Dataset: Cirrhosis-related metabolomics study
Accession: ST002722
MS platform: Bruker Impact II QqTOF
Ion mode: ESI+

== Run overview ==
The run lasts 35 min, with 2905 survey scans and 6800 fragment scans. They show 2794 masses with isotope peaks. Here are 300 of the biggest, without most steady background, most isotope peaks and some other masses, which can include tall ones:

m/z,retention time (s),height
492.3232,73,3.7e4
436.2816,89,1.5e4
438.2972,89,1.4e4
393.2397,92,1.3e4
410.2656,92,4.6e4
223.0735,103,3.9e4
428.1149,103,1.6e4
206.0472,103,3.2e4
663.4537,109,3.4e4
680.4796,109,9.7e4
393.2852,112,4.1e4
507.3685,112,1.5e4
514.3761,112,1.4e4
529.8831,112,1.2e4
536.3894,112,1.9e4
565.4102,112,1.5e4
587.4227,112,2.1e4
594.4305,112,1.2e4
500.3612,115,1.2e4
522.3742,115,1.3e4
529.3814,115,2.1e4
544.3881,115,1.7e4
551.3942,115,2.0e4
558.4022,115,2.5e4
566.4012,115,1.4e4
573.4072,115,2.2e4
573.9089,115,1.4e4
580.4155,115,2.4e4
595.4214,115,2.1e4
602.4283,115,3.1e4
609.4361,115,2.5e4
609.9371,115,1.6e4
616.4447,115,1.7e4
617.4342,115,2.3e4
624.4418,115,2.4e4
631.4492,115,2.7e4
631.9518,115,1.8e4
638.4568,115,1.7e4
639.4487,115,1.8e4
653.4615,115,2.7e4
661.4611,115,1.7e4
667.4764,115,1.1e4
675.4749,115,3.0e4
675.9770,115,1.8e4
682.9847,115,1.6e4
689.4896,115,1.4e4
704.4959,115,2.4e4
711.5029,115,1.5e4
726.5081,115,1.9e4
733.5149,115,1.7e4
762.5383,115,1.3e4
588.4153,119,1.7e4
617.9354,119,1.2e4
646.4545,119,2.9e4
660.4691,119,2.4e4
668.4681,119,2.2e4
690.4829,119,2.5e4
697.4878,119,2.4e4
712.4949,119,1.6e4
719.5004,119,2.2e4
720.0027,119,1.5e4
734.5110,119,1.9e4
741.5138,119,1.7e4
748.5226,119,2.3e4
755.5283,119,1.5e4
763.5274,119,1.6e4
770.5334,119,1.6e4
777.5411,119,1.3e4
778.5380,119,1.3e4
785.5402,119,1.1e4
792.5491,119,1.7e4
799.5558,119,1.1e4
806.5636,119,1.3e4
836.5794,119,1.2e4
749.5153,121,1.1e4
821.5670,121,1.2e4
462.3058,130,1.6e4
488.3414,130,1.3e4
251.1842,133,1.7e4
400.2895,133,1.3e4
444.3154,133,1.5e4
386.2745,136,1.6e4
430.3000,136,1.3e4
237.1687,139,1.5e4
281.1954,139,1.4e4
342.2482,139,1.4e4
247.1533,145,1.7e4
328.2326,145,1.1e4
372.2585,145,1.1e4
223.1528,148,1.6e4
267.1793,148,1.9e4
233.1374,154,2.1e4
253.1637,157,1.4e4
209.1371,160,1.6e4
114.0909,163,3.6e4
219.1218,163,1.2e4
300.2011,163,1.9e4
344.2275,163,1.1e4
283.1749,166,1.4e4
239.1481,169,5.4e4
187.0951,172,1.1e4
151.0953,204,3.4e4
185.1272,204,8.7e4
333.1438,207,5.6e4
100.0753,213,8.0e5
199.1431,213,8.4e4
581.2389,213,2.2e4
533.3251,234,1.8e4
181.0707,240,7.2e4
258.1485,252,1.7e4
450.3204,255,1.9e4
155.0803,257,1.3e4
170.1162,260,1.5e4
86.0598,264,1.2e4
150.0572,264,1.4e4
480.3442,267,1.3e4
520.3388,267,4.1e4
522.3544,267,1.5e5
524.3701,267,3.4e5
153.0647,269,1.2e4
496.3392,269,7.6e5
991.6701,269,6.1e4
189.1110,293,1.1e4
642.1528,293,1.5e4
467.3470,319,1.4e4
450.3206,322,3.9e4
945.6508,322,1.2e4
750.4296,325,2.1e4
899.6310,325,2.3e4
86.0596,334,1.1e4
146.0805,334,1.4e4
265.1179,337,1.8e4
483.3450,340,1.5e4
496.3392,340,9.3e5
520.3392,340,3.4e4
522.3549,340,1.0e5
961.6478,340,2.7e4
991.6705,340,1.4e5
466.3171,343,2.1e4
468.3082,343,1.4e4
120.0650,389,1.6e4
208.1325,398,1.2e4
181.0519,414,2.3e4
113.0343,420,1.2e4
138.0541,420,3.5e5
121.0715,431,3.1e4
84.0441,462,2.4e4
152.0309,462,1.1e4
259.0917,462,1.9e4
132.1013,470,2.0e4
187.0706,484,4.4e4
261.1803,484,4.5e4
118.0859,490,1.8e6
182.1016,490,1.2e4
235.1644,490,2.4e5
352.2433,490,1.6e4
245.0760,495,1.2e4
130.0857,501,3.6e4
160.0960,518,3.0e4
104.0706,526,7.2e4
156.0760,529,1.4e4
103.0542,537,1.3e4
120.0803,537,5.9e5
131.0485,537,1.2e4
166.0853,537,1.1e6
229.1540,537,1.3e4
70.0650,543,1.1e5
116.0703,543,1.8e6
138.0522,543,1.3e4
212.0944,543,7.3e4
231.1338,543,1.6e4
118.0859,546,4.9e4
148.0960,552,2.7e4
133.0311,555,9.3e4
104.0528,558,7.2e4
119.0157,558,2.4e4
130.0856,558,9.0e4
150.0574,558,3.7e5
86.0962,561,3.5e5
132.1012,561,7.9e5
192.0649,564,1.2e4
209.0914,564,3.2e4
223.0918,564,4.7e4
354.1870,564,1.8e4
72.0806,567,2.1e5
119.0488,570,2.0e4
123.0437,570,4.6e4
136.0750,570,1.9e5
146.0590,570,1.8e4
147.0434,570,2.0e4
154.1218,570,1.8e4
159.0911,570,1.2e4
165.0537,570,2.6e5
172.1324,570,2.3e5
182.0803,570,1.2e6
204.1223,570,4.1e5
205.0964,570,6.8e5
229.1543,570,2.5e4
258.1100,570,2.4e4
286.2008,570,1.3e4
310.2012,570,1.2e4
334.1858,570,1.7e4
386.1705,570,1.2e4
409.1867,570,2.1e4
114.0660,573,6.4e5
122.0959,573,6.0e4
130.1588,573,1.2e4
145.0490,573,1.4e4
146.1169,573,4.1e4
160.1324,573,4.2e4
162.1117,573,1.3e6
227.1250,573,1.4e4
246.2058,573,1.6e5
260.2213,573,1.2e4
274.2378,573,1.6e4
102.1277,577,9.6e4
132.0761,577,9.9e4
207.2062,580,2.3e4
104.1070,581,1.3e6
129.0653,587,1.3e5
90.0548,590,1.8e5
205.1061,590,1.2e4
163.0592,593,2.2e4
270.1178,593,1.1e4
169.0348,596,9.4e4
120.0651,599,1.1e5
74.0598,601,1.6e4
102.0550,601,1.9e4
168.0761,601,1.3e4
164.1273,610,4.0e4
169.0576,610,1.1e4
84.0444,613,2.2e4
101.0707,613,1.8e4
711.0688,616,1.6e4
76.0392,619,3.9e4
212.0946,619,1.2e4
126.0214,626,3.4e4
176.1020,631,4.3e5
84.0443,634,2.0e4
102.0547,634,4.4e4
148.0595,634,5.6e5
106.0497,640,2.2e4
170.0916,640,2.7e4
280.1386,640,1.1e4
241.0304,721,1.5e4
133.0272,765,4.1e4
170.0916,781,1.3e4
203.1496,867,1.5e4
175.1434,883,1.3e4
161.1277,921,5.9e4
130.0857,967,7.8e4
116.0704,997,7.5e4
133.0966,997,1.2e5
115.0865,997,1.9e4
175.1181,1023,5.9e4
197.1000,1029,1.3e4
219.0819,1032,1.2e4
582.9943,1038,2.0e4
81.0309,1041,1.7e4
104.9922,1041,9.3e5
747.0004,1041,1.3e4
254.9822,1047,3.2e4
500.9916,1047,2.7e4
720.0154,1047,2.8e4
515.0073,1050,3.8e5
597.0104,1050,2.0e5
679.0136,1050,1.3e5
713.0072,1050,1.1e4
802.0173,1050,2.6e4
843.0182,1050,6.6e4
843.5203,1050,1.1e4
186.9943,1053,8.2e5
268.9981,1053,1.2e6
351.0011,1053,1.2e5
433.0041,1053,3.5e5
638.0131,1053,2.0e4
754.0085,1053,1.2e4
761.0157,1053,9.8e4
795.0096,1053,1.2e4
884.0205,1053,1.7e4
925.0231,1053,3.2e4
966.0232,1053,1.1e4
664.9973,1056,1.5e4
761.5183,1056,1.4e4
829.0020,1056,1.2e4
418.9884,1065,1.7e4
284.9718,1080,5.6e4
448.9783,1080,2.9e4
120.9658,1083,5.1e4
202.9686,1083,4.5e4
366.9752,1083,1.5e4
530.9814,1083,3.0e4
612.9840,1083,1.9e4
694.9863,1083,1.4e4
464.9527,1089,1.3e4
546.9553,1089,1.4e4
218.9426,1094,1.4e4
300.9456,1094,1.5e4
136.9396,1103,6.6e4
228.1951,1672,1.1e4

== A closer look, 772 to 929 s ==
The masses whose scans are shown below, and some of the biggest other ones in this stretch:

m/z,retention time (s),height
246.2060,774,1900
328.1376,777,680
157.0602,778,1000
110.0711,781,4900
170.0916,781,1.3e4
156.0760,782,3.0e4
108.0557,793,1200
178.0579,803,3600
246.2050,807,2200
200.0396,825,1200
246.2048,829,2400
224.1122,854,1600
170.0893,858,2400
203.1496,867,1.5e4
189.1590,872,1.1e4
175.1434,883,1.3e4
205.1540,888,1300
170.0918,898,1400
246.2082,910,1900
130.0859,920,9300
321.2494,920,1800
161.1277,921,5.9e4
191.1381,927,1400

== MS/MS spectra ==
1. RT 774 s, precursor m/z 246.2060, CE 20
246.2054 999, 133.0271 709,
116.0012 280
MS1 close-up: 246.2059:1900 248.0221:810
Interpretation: Tentative composition C13H28NO3+. A better scan would help confirm this.

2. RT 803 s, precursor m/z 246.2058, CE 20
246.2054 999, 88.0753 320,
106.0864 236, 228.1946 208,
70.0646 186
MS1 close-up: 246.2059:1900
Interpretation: Likely formula C13H27NO3 ([M+H]+, ion C13H28NO3+). Estimated probability 0.87. Class: Fatty Acyls.
Peak assignments:
  m/z 70.0646 C4H8N+
  m/z 88.0753 C4H10NO+
  m/z 106.0864 C4H12NO2+
  m/z 228.1946 C13H26NO2+
  m/z 246.2054 C13H28NO3+ (precursor)

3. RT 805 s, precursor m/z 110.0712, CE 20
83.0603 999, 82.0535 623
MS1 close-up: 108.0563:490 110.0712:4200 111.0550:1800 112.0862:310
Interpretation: Likely formula C5H7N3 ([M+H]+, ion C5H8N3+). A better scan would help confirm this. Estimated probability 0.91.
Peak assignments:
  m/z 83.0603 C4H7N2+

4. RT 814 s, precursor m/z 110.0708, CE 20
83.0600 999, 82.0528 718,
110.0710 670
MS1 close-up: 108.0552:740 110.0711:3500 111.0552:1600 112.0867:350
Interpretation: Likely formula C5H7N3 ([M+H]+, ion C5H8N3+). A better scan would help confirm this. Estimated probability 0.79.
Peak assignments:
  m/z 83.0600 C4H7N2+
  m/z 110.0710 C5H8N3+ (precursor)

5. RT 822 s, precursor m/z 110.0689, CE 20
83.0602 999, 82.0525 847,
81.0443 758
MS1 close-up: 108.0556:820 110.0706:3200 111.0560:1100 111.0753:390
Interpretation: Likely formula C5H7N3 ([M+H]+, ion C5H8N3+). Estimated probability 0.87.
Peak assignments:
  m/z 81.0443 C4H5N2+
  m/z 83.0602 C4H7N2+

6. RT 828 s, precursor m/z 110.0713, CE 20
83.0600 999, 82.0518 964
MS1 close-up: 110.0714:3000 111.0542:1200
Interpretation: Likely formula C5H7N3 ([M+H]+, ion C5H8N3+). A better scan would help confirm this. Estimated probability 0.81.
Peak assignments:
  m/z 83.0600 C4H7N2+

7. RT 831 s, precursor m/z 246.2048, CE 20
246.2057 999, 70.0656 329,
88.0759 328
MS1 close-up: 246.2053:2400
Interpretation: Ion formula C13H28NO3+; adduct and structure open. A better scan would help confirm this. Estimated probability 0.93.
Peak assignments:
  m/z 70.0656 C4H8N+
  m/z 88.0759 C4H10NO+
  m/z 246.2057 C13H28NO3+ (precursor)
Structure candidates for C13H27NO3 [M+H]+, most likely first:
  N,N-bis(2-hydroxyethyl)nonanamide, CCCCCCCCC(=O)N(CCO)CCO, p=0.10
  none of these, p=0.90

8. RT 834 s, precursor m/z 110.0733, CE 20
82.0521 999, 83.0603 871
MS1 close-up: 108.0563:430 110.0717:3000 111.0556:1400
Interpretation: Tentative composition C5H8N3+. Estimated probability 0.69.
Peak assignments:
  m/z 83.0603 C4H7N2+

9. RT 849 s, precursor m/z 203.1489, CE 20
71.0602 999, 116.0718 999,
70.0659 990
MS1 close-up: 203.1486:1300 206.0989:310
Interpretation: Likely formula C8H18N4O2 ([M+H]+, ion C8H19N4O2+). Estimated probability 0.93. Class: Carboxylic acids and derivatives.
Peak assignments:
  m/z 70.0659 C4H8N+
  m/z 71.0602 C3H7N2+
  m/z 116.0718 C5H10NO2+
Structure candidates for C8H18N4O2 [M+H]+, most likely first:
  Symmetric dimethylarginine, CN=C(NC)NCCCC(N)C(=O)O, p=0.26
  C[N+](C)=C(N)NCCCC(N)C(=O)[O-], p=0.06
  none of these, p=0.68

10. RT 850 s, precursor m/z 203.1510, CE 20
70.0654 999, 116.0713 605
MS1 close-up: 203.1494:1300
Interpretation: Ion formula C8H19N4O2+; adduct and structure open. Estimated probability 1.00. Class: Carboxylic acids and derivatives.
Peak assignments:
  m/z 70.0654 C4H8N+
  m/z 116.0713 C5H10NO2+
Structure candidates for C8H18N4O2 [M+H]+, most likely first:
  Arginine ethyl ester, CCOC(=O)C(N)CCCNC(=N)N, p=0.14
  Symmetric dimethylarginine, CN=C(NC)NCCCC(N)C(=O)O, p=0.10
  N,N-dimethylarginine, [H]N=C(NCCCC(N)C(=O)O)N(C)C, p=0.08
  none of these, p=0.68

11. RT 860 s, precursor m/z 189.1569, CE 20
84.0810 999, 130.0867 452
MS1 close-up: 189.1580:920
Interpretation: Ion formula C9H21N2O2+; adduct and structure open. Estimated probability 1.00. Class: Carboxylic acids and derivatives.
Peak assignments:
  m/z 84.0810 C5H10N+
  m/z 130.0867 C6H12NO2+

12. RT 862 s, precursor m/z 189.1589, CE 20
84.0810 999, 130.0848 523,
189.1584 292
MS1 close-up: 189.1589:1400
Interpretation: Ion formula C9H21N2O2+; adduct and structure open. Estimated probability 1.00. Class: Carboxylic acids and derivatives.
Peak assignments:
  m/z 84.0810 C5H10N+
  m/z 130.0848 C6H12NO2+
  m/z 189.1584 C9H21N2O2+ (precursor)

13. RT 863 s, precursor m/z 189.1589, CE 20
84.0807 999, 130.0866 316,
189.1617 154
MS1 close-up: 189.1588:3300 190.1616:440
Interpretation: Ion formula C9H21N2O2+; adduct and structure open. Estimated probability 1.00. Class: Carboxylic acids and derivatives.
Peak assignments:
  m/z 84.0807 C5H10N+
  m/z 130.0866 C6H12NO2+

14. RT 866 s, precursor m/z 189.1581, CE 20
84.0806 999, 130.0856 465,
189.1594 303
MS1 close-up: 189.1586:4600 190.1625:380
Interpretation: Ion formula C9H21N2O2+; adduct and structure open. Estimated probability 1.00. Class: Carboxylic acids and derivatives.
Peak assignments:
  m/z 84.0806 C5H10N+
  m/z 130.0856 C6H12NO2+
  m/z 189.1594 C9H21N2O2+ (precursor)

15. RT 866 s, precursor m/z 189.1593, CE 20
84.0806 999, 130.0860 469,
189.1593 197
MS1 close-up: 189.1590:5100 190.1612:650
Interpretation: Ion formula C9H21N2O2+; adduct and structure open. Estimated probability 1.00. Class: Carboxylic acids and derivatives.
Peak assignments:
  m/z 84.0806 C5H10N+
  m/z 130.0860 C6H12NO2+
  m/z 189.1593 C9H21N2O2+ (precursor)

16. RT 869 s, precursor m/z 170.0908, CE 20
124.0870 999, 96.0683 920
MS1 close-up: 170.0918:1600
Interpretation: Likely formula C7H11N3O2 ([M+H]+, ion C7H12N3O2+). Estimated probability 0.98. Class: Carboxylic acids and derivatives.
Peak assignments:
  m/z 124.0870 C6H10N3+
Structure candidates for C7H11N3O2 [M+H]+, most likely first:
  1-Methyl-L-histidine, Cn1cnc(CC(N)C(=O)O)c1, p=0.24
  3-methylhistidine, Cn1cncc1CC(N)C(=O)O, p=0.20
  none of these, p=0.56

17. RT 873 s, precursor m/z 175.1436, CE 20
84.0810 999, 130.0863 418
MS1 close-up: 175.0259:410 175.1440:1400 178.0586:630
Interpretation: Likely N6,N6-Dimethyllysine, CN(C)CCCCC(N)C(=O)O (C8H18N2O2, [M+H]+). Estimated probability 0.77. Class: Carboxylic acids and derivatives.
Peak assignments:
  m/z 84.0810 C5H10N+
  m/z 130.0863 C6H12NO2+
Structure candidates for C8H18N2O2 [M+H]+, most likely first:
  N6,N6-Dimethyllysine, CN(C)CCCCC(N)C(=O)O, p=0.77
  none of these, p=0.23

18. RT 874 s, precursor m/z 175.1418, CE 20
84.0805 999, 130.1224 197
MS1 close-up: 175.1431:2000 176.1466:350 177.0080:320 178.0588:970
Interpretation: Likely N6,N6-Dimethyllysine, CN(C)CCCCC(N)C(=O)O (C8H18N2O2, [M+H]+). Estimated probability 0.72. Class: Carboxylic acids and derivatives. A better scan would help confirm this.
Peak assignments:
  m/z 84.0805 C5H10N+
  m/z 130.1224 C7H16NO+
Structure candidates for C8H18N2O2 [M+H]+, most likely first:
  N6,N6-Dimethyllysine, CN(C)CCCCC(N)C(=O)O, p=0.72
  none of these, p=0.28

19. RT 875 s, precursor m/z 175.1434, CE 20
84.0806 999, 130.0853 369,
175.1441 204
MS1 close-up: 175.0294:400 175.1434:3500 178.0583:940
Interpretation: Likely N6,N6-Dimethyllysine, CN(C)CCCCC(N)C(=O)O (C8H18N2O2, [M+H]+). Estimated probability 0.78. Class: Carboxylic acids and derivatives.
Peak assignments:
  m/z 84.0806 C5H10N+
  m/z 130.0853 C6H12NO2+
  m/z 175.1441 C8H19N2O2+ (precursor)
Structure candidates for C8H18N2O2 [M+H]+, most likely first:
  N6,N6-Dimethyllysine, CN(C)CCCCC(N)C(=O)O, p=0.78
  none of these, p=0.22

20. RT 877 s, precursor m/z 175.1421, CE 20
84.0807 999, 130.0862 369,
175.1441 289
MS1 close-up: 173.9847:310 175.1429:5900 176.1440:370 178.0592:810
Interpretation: Likely N6,N6-Dimethyllysine, CN(C)CCCCC(N)C(=O)O (C8H18N2O2, [M+H]+). Estimated probability 0.78. Class: Carboxylic acids and derivatives.
Peak assignments:
  m/z 84.0807 C5H10N+
  m/z 130.0862 C6H12NO2+
  m/z 175.1441 C8H19N2O2+ (precursor)
Structure candidates for C8H18N2O2 [M+H]+, most likely first:
  N6,N6-Dimethyllysine, CN(C)CCCCC(N)C(=O)O, p=0.78
  none of these, p=0.22

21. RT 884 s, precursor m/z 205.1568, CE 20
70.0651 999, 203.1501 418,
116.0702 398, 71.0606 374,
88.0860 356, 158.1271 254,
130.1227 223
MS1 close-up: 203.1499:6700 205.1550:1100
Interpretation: Tentative composition C9H21N2O3+. Estimated probability 0.70.
Peak assignments:
  m/z 70.0651 C4H8N+
  m/z 71.0606 C3H7N2+
  m/z 116.0702 C5H10NO2+
  m/z 130.1227 C7H16NO+

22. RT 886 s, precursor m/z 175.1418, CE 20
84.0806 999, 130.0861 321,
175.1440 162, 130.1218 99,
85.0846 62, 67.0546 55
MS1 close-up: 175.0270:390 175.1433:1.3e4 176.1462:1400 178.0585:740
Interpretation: Ion formula C8H19N2O2+; adduct and structure open. Estimated probability 0.91. Class: Carboxylic acids and derivatives.
Peak assignments:
  m/z 67.0546 C5H7+
  m/z 84.0806 C5H10N+
  m/z 130.0861 C6H12NO2+
  m/z 130.1218 C7H16NO+
  m/z 175.1440 C8H19N2O2+ (precursor)
Structure candidates for C8H18N2O2 [M+H]+, most likely first:
  N6,N6-Dimethyllysine, CN(C)CCCCC(N)C(=O)O, p=0.13
  none of these, p=0.87

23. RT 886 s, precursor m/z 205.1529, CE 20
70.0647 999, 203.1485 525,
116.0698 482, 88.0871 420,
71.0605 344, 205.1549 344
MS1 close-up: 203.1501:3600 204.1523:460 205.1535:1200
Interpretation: Tentative composition C9H21N2O3+. Estimated probability 0.70.
Peak assignments:
  m/z 70.0647 C4H8N+
  m/z 71.0605 C3H7N2+
  m/z 116.0698 C5H10NO2+

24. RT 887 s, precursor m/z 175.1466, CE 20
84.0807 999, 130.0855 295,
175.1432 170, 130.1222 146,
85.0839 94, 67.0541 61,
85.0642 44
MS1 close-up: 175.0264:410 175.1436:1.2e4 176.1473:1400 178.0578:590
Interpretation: Likely formula C8H18N2O2 ([M+H]+, ion C8H19N2O2+). Estimated probability 0.79. Class: Carboxylic acids and derivatives.
Peak assignments:
  m/z 67.0541 C5H7+
  m/z 84.0807 C5H10N+
  m/z 85.0642 C5H9O+
  m/z 130.0855 C6H12NO2+
  m/z 130.1222 C7H16NO+
  m/z 175.1432 C8H19N2O2+ (precursor)
Structure candidates for C8H18N2O2 [M+H]+, most likely first:
  N6,N6-Dimethyllysine, CN(C)CCCCC(N)C(=O)O, p=0.37
  2-amino-6-(ethylamino)hexanoic acid, CCNCCCCC(N)C(=O)O, p=0.05
  none of these, p=0.58

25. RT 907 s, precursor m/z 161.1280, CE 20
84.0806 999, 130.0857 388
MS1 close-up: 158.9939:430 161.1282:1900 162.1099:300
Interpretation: Ion formula C7H17N2O2+; adduct and structure open. Estimated probability 1.00. Class: Carboxylic acids and derivatives.
Peak assignments:
  m/z 84.0806 C5H10N+
  m/z 130.0857 C6H12NO2+

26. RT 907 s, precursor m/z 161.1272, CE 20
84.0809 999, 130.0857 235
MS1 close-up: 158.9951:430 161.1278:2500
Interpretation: Ion formula C7H17N2O2+; adduct and structure open. Estimated probability 1.00. Class: Carboxylic acids and derivatives.
Peak assignments:
  m/z 84.0809 C5H10N+
  m/z 130.0857 C6H12NO2+

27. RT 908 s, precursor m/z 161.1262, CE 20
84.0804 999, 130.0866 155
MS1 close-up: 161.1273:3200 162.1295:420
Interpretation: Ion formula C7H17N2O2+; adduct and structure open. Estimated probability 1.00. Class: Carboxylic acids and derivatives.
Peak assignments:
  m/z 84.0804 C5H10N+
  m/z 130.0866 C6H12NO2+

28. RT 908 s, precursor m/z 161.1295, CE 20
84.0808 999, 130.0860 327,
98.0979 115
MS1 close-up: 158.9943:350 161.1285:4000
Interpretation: Ion formula C7H17N2O2+; adduct and structure open. Estimated probability 1.00. Class: Carboxylic acids and derivatives.
Peak assignments:
  m/z 84.0808 C5H10N+
  m/z 98.0979 C6H12N+
  m/z 130.0860 C6H12NO2+

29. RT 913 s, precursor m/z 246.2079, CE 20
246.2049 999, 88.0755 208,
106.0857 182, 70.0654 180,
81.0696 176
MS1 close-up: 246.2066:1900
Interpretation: Tentative composition C13H28NO3+. Estimated probability 0.65.
Peak assignments:
  m/z 70.0654 C4H8N+
  m/z 81.0696 C6H9+
  m/z 88.0755 C4H10NO+
  m/z 106.0857 C4H12NO2+
  m/z 246.2049 C13H28NO3+ (precursor)

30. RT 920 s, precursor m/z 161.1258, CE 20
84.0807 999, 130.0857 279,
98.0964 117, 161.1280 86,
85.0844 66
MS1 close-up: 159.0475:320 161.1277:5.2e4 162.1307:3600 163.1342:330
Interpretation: Ion formula C7H17N2O2+; adduct and structure open. Estimated probability 1.00. Class: Carboxylic acids and derivatives.
Peak assignments:
  m/z 84.0807 C5H10N+
  m/z 98.0964 C6H12N+
  m/z 130.0857 C6H12NO2+
  m/z 161.1280 C7H17N2O2+ (precursor)

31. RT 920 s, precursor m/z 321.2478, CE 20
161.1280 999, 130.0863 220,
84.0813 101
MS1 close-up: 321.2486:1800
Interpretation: [2M+H]+ of C7H16N2O2; best candidate, uncertain: N-Methyllysine, CNCCCCC(N)C(=O)O. Another ion of the same compound would help confirm this. Estimated probability 0.59.
Peak assignments:
  m/z 84.0813 C5H10N+
  m/z 130.0863 C6H12NO2+
  m/z 161.1280 C7H17N2O2+

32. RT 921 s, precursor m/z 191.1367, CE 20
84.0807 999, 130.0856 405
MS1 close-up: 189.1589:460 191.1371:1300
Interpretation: [M+H]+ of C8H18N2O3; best candidate, uncertain: 2-amino-6-(2-hydroxyethylamino)hexanoic acid, NC(CCCCNCCO)C(=O)O. Estimated probability 0.69. Class: Carboxylic acids and derivatives. A better scan would help confirm this.
Peak assignments:
  m/z 84.0807 C5H10N+
  m/z 130.0856 C6H12NO2+
Structure candidates for C8H18N2O3 [M+H]+, most likely first:
  2-amino-6-(2-hydroxyethylamino)hexanoic acid, NC(CCCCNCCO)C(=O)O, p=0.69
  none of these, p=0.31

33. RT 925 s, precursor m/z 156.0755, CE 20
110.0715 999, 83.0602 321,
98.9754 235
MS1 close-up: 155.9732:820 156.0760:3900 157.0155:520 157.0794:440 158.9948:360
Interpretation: [M+H]+ of C6H9N3O2; best candidate, uncertain: histidine, NC(Cc1c[nH]cn1)C(=O)O. Estimated probability 0.69. Class: Carboxylic acids and derivatives.
Peak assignments:
  m/z 83.0602 C4H7N2+
  m/z 110.0715 C5H8N3+
Structure candidates for C6H9N3O2 [M+H]+, most likely first:
  histidine, NC(Cc1c[nH]cn1)C(=O)O, p=0.69
  none of these, p=0.31

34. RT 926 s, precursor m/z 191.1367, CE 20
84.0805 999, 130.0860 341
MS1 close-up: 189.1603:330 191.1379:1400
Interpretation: [M+H]+ of C8H18N2O3; best candidate, uncertain: 2-amino-6-(2-hydroxyethylamino)hexanoic acid, NC(CCCCNCCO)C(=O)O. Estimated probability 0.69. Class: Carboxylic acids and derivatives. A better scan would help confirm this.
Peak assignments:
  m/z 84.0805 C5H10N+
  m/z 130.0860 C6H12NO2+
Structure candidates for C8H18N2O3 [M+H]+, most likely first:
  2-amino-6-(2-hydroxyethylamino)hexanoic acid, NC(CCCCNCCO)C(=O)O, p=0.69
  none of these, p=0.31

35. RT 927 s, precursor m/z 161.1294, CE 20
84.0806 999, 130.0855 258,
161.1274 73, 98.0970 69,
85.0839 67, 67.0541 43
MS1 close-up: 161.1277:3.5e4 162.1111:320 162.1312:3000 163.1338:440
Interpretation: Comes out with scan 31, and together they fit one molecule, C7H16N2O2, as [2M+H]+ there and [M+H]+ here. So this ion is probably C7H17N2O2+.
Peak assignments:
  m/z 67.0541 C5H7+
  m/z 84.0806 C5H10N+
  m/z 98.0970 C6H12N+
  m/z 130.0855 C6H12NO2+
  m/z 161.1274 C7H17N2O2+ (precursor)

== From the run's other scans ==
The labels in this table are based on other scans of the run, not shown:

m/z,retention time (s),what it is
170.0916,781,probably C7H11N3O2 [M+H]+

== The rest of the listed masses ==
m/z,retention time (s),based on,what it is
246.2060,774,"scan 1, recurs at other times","tentatively C13H28NO3+ (perhaps background, or a peak's tail)"
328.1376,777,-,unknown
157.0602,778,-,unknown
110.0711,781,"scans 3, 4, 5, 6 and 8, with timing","C5H8N3+, probably an in-source fragment of the molecule that gives 156.0760 (tentatively histidine)"
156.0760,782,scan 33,"tentatively histidine, C6H9N3O2 [M+H]+"
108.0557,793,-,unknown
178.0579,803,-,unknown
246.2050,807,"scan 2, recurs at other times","probably C13H27NO3 [M+H]+ (perhaps background, or a peak's tail)"
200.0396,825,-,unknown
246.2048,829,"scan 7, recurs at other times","probably C13H28NO3+ (perhaps background, or a peak's tail)"
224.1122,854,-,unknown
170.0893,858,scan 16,probably C7H11N3O2 [M+H]+
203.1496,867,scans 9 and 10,probably C8H18N4O2 [M+H]+
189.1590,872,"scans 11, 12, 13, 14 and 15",C9H21N2O2+
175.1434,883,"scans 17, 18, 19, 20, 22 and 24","likely N6,N6-Dimethyllysine, C8H18N2O2 [M+H]+"
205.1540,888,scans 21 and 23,tentatively C9H21N2O3+
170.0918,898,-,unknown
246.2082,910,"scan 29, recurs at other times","tentatively C13H28NO3+ (perhaps background, or a peak's tail)"
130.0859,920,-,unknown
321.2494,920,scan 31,"tentatively N-Methyllysine, C7H16N2O2 [2M+H]+"
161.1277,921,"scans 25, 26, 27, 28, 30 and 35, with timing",probably [M+H]+ of the molecule that gives 321.2494 (tentatively N-Methyllysine)
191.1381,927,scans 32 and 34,"tentatively 2-amino-6-(2-hydroxyethylamino)hexanoic acid, C8H18N2O3 [M+H]+"

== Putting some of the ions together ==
- At 782 s, 2 masses probably come from one molecule, tentatively histidine (C6H9N3O2): 156.0760 [M+H]+ and 110.0711 fragment.
- At 920 s, 2 masses probably come from one molecule, tentatively N-Methyllysine (C7H16N2O2): 321.2494 [2M+H]+ and 161.1277 [M+H]+.